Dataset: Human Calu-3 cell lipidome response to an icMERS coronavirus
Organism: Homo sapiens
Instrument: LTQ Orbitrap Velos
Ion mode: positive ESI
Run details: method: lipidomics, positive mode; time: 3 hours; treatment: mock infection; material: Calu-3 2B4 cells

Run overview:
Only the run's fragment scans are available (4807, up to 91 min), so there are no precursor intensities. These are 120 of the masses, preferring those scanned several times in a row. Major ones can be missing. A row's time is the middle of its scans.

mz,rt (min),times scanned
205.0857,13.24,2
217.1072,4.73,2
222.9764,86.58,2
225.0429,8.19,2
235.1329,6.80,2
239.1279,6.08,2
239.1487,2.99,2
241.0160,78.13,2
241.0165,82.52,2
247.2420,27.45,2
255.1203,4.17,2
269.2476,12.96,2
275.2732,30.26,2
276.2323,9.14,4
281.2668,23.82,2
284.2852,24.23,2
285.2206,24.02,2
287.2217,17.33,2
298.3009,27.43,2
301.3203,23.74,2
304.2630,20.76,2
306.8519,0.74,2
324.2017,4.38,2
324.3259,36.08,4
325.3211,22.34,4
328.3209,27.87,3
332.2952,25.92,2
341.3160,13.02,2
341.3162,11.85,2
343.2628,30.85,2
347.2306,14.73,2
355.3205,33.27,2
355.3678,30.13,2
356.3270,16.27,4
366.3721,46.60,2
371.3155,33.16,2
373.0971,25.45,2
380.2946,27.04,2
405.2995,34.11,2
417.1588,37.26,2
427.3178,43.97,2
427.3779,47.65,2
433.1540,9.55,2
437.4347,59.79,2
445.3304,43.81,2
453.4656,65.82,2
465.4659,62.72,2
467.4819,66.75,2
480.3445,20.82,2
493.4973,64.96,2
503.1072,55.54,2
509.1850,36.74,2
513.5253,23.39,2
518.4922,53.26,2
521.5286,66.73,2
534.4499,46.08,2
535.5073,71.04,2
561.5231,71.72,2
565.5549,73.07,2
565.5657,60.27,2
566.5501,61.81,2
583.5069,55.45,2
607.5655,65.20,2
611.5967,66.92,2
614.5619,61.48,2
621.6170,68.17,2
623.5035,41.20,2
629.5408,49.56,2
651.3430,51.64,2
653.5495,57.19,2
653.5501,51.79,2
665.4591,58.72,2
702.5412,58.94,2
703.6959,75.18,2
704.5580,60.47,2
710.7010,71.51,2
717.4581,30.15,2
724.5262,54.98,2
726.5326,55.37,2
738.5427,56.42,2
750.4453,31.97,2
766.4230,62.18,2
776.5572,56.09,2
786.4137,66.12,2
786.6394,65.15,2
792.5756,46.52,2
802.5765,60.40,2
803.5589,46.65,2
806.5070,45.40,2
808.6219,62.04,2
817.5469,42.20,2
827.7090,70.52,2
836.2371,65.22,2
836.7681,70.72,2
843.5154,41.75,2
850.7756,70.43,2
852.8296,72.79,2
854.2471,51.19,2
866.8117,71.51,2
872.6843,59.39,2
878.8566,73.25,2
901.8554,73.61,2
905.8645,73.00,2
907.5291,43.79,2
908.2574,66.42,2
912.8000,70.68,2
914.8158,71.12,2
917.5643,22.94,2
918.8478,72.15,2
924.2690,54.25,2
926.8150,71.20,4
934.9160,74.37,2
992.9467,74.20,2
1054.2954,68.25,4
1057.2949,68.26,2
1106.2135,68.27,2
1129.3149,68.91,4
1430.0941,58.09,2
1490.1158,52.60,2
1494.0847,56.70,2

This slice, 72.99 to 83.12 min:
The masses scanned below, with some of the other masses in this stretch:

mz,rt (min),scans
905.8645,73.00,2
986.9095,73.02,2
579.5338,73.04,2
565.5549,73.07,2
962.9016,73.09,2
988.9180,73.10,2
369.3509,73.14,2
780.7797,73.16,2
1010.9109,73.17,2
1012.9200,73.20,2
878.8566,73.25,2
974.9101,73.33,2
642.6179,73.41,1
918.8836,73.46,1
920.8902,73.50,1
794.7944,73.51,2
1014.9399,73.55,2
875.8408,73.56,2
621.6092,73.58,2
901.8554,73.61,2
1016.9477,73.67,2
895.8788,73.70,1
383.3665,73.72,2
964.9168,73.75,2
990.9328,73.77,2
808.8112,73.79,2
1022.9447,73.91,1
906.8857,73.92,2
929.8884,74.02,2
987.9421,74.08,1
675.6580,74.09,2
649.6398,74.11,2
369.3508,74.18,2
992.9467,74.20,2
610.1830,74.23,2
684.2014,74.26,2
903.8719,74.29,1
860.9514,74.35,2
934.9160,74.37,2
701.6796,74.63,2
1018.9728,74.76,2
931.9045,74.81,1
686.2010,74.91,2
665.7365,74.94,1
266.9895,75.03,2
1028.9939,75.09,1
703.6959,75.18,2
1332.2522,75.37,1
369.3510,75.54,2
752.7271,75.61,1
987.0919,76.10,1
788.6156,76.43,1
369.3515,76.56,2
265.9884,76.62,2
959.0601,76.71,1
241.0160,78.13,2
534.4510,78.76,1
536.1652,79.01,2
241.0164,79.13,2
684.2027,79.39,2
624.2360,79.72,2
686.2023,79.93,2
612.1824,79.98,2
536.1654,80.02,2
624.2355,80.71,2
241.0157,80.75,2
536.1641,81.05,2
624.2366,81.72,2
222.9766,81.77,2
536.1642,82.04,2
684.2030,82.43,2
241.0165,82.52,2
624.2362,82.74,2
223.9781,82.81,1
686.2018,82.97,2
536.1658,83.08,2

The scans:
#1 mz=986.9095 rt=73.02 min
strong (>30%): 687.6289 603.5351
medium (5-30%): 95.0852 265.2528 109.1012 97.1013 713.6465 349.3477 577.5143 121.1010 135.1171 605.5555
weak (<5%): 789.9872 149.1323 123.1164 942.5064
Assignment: triacylglycerol; TG 60:3; C63H116O6; [M+NH4]+.
Assigned peaks: 95.0852: C7H11+; 97.1013: C7H13+; 109.1012: C8H13+; 121.1010: C9H13+; 123.1164: C9H15+; 135.1171: C10H15+; 149.1323: C11H17+; 265.2528: C18H33O+; 349.3477: C24H45O+; 603.5351: C39H71O4+; 687.6289: C45H83O4+; 713.6465: C47H85O4+

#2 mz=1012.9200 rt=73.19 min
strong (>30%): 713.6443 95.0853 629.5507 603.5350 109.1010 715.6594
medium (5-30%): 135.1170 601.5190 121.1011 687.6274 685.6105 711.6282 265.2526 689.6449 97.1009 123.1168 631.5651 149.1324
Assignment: Ion C65H122NO6+, likely [M+NH4]+ of C65H118O6; structure open.
Assigned peaks: 95.0853: C7H11+; 97.1009: C7H13+; 109.1010: C8H13+; 121.1011: C9H13+; 123.1168: C9H15+; 135.1170: C10H15+; 149.1324: C11H17+; 265.2526: C18H33O+; 601.5190: C39H69O4+; 603.5350: C39H71O4+; 629.5507: C41H73O4+; 631.5651: C41H75O4+; 685.6105: C45H81O4+; 687.6274: C45H83O4+; 689.6449: C45H85O4+; 711.6282: C47H83O4+; 713.6443: C47H85O4+; 715.6594: C47H87O4+

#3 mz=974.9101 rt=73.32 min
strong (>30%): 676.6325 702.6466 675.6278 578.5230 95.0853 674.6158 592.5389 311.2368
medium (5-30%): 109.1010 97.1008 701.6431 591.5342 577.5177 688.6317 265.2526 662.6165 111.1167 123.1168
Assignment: Level 3: TG 59:2 | C62H116O6 | [M+NH4]+.
Assigned peaks: 95.0853: C7H11+; 97.1008: C7H13+; 109.1010: C8H13+; 111.1167: C8H15+; 123.1168: C9H15+; 265.2526: C18H33O+; 311.2368: C22H31O+; 577.5177: C37H69O4+; 591.5342: C38H71O4+; 675.6278: C44H83O4+; 701.6431: C46H85O4+

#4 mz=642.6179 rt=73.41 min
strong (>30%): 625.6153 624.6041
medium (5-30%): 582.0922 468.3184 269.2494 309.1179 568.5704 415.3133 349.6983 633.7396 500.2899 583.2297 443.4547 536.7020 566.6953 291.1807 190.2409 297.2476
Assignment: Tentative composition C43H80NO2+.

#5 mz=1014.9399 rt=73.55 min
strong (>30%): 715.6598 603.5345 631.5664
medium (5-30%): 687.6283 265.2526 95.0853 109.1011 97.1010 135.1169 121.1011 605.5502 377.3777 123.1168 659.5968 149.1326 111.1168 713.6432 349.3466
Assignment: [M+NH4]+ of TG 62:3, C65H120O6 (rule-based lipid annotation).
Assigned peaks: 95.0853: C7H11+; 97.1010: C7H13+; 109.1011: C8H13+; 111.1168: C8H15+; 121.1011: C9H13+; 123.1168: C9H15+; 135.1169: C10H15+; 149.1326: C11H17+; 265.2526: C18H33O+; 349.3466: C24H45O+; 377.3777: C26H49O+; 603.5345: C39H71O4+; 605.5502: C39H73O4+; 631.5664: C41H75O4+; 659.5968: C43H79O4+; 687.6283: C45H83O4+; 713.6432: C47H85O4+; 715.6598: C47H87O4+

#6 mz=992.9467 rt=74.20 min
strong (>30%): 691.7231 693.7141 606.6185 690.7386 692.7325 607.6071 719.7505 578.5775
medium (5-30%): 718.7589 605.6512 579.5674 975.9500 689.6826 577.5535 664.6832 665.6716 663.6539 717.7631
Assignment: Tentative composition C63H124NO6+. Likely class: Glycerolipids. The selected precursor is its M+2 isotope peak.

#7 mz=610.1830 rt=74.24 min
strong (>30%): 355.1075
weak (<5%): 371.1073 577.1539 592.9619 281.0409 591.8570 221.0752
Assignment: Reads as siloxane background ion. A better scan would help confirm this.

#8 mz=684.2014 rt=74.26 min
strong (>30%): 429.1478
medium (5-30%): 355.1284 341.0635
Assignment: Reads as siloxane background ion. A better scan would help confirm this.

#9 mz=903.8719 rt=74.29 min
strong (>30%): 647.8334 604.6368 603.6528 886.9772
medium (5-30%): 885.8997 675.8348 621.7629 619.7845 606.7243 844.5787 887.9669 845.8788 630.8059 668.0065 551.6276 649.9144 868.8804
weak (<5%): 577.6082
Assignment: Tentative composition C59H115O5+. A better scan would help confirm this.

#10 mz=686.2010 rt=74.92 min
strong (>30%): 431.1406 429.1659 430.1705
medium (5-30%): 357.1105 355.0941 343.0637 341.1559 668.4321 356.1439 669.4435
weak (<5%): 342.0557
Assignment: Reads as siloxane background ion. A better scan would help confirm this.

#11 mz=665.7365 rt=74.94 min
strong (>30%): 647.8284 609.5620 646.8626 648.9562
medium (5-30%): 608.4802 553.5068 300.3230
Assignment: Reads as inorganic or metal-containing ion.

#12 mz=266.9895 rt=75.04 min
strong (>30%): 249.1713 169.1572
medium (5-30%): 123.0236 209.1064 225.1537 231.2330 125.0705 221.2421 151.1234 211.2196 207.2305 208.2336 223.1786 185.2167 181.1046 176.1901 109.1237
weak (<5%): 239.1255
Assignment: Reads as inorganic or metal-containing ion. A better scan would help confirm this.

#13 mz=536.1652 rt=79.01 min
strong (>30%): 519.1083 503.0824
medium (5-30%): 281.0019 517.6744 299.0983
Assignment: Reads as siloxane background ion. A better scan would help confirm this.

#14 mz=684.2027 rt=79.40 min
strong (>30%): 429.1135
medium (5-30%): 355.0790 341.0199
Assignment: Reads as siloxane background ion. A better scan would help confirm this.

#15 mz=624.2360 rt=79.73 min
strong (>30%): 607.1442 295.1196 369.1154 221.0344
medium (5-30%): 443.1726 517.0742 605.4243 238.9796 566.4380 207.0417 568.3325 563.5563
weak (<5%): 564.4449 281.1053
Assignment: Reads as siloxane background ion. A better scan would help confirm this.

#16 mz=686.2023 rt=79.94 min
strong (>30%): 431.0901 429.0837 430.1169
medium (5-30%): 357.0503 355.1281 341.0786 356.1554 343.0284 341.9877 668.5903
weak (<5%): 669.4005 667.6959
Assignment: Reads as siloxane background ion. A better scan would help confirm this.

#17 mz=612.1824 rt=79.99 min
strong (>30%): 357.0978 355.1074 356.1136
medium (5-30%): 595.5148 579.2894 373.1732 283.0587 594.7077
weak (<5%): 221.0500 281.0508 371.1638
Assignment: Candidate ion formulas, none certain: C29H30N3O12+ 0.10.

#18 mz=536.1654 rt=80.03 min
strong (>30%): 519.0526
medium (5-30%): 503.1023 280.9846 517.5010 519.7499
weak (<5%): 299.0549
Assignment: Reads as siloxane background ion. A better scan would help confirm this.

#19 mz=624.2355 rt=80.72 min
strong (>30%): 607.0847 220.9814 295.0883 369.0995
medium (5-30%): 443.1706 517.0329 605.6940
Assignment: Reads as siloxane background ion. A better scan would help confirm this.

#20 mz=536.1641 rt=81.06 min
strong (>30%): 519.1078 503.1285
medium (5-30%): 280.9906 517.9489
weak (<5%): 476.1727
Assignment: Reads as siloxane background ion. A better scan would help confirm this.

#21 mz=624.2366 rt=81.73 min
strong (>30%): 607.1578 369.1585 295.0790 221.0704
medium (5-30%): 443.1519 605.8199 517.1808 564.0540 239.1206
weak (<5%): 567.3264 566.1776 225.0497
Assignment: Reads as siloxane background ion. A better scan would help confirm this.

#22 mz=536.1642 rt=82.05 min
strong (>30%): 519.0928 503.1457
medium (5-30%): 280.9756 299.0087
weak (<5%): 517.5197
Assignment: Reads as siloxane background ion. A better scan would help confirm this.

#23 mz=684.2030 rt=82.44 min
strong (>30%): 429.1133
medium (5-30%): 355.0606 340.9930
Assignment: Reads as siloxane background ion. A better scan would help confirm this.

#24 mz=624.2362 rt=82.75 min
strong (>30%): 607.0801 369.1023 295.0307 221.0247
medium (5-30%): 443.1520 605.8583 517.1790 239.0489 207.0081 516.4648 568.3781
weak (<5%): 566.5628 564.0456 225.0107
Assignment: Reads as siloxane background ion. A better scan would help confirm this.

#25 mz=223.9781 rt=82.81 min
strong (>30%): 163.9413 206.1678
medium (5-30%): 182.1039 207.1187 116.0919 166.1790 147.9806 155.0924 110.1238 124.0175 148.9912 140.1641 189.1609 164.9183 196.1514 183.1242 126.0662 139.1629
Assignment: Not annotated.

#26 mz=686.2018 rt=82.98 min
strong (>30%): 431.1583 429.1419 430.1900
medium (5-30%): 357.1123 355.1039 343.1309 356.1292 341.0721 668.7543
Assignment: Reads as siloxane background ion. A better scan would help confirm this.

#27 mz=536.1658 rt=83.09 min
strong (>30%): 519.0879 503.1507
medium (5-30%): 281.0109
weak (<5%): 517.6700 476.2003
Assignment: Reads as siloxane background ion. A better scan would help confirm this.

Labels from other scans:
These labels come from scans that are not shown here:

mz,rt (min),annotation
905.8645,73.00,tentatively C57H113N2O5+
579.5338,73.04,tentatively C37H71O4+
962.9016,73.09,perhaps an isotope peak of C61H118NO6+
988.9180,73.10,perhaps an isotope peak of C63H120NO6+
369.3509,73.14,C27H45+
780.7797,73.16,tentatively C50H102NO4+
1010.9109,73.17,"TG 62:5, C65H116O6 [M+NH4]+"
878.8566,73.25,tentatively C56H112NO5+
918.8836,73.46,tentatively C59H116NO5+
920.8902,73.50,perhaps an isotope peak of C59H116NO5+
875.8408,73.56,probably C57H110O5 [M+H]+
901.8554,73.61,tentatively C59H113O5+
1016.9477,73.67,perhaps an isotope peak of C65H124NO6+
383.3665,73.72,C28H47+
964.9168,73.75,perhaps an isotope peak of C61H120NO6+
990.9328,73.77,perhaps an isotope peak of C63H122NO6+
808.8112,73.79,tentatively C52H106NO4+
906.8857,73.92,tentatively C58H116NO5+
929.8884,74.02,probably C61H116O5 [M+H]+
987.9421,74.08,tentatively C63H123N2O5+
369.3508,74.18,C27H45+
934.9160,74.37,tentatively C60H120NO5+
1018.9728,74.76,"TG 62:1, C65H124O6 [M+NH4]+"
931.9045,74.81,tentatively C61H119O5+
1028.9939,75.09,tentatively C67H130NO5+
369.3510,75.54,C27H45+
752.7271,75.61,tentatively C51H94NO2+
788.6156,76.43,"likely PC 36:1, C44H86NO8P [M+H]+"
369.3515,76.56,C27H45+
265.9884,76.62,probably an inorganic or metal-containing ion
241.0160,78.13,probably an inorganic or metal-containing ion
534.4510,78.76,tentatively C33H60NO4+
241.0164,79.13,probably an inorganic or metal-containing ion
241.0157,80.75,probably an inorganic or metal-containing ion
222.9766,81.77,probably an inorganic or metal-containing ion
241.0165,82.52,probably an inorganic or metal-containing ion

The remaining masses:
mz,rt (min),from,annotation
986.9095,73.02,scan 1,"TG 60:3, C63H116O6 [M+NH4]+"
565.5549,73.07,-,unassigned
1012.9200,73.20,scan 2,probably C65H118O6 [M+NH4]+
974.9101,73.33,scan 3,"TG 59:2, C62H116O6 [M+NH4]+"
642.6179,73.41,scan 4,tentatively C43H80NO2+
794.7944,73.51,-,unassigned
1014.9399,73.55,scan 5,"TG 62:3, C65H120O6 [M+NH4]+"
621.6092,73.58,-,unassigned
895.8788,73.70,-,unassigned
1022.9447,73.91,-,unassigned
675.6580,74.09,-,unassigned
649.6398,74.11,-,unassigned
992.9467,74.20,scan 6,perhaps an isotope peak of C63H124NO6+
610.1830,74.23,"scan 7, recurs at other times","probably a siloxane background ion (perhaps background, or a peak's tail)"
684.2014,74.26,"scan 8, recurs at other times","probably a siloxane background ion (perhaps background, or a peak's tail)"
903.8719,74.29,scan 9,tentatively C59H115O5+
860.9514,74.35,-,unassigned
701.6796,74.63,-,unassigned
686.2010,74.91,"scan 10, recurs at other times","probably a siloxane background ion (perhaps background, or a peak's tail)"
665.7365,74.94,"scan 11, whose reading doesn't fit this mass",unassigned
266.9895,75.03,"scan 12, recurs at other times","probably an inorganic or metal-containing ion (perhaps background, or a peak's tail)"
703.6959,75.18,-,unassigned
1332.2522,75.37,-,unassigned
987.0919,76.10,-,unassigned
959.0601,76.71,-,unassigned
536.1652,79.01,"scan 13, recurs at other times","probably a siloxane background ion (perhaps background, or a peak's tail)"
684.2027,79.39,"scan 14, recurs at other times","probably a siloxane background ion (perhaps background, or a peak's tail)"
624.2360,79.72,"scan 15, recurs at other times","probably a siloxane background ion (perhaps background, or a peak's tail)"
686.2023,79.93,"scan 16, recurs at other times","probably a siloxane background ion (perhaps background, or a peak's tail)"
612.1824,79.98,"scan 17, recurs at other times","unassigned (perhaps background, or a peak's tail)"
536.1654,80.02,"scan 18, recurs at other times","probably a siloxane background ion (perhaps background, or a peak's tail)"
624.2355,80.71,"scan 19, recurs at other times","probably a siloxane background ion (perhaps background, or a peak's tail)"
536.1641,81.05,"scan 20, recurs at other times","probably a siloxane background ion (perhaps background, or a peak's tail)"
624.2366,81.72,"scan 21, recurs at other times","probably a siloxane background ion (perhaps background, or a peak's tail)"
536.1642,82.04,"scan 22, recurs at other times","probably a siloxane background ion (perhaps background, or a peak's tail)"
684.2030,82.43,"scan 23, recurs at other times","probably a siloxane background ion (perhaps background, or a peak's tail)"
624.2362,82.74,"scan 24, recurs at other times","probably a siloxane background ion (perhaps background, or a peak's tail)"
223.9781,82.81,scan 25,unassigned
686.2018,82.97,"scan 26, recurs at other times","probably a siloxane background ion (perhaps background, or a peak's tail)"
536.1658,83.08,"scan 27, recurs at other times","probably a siloxane background ion (perhaps background, or a peak's tail)"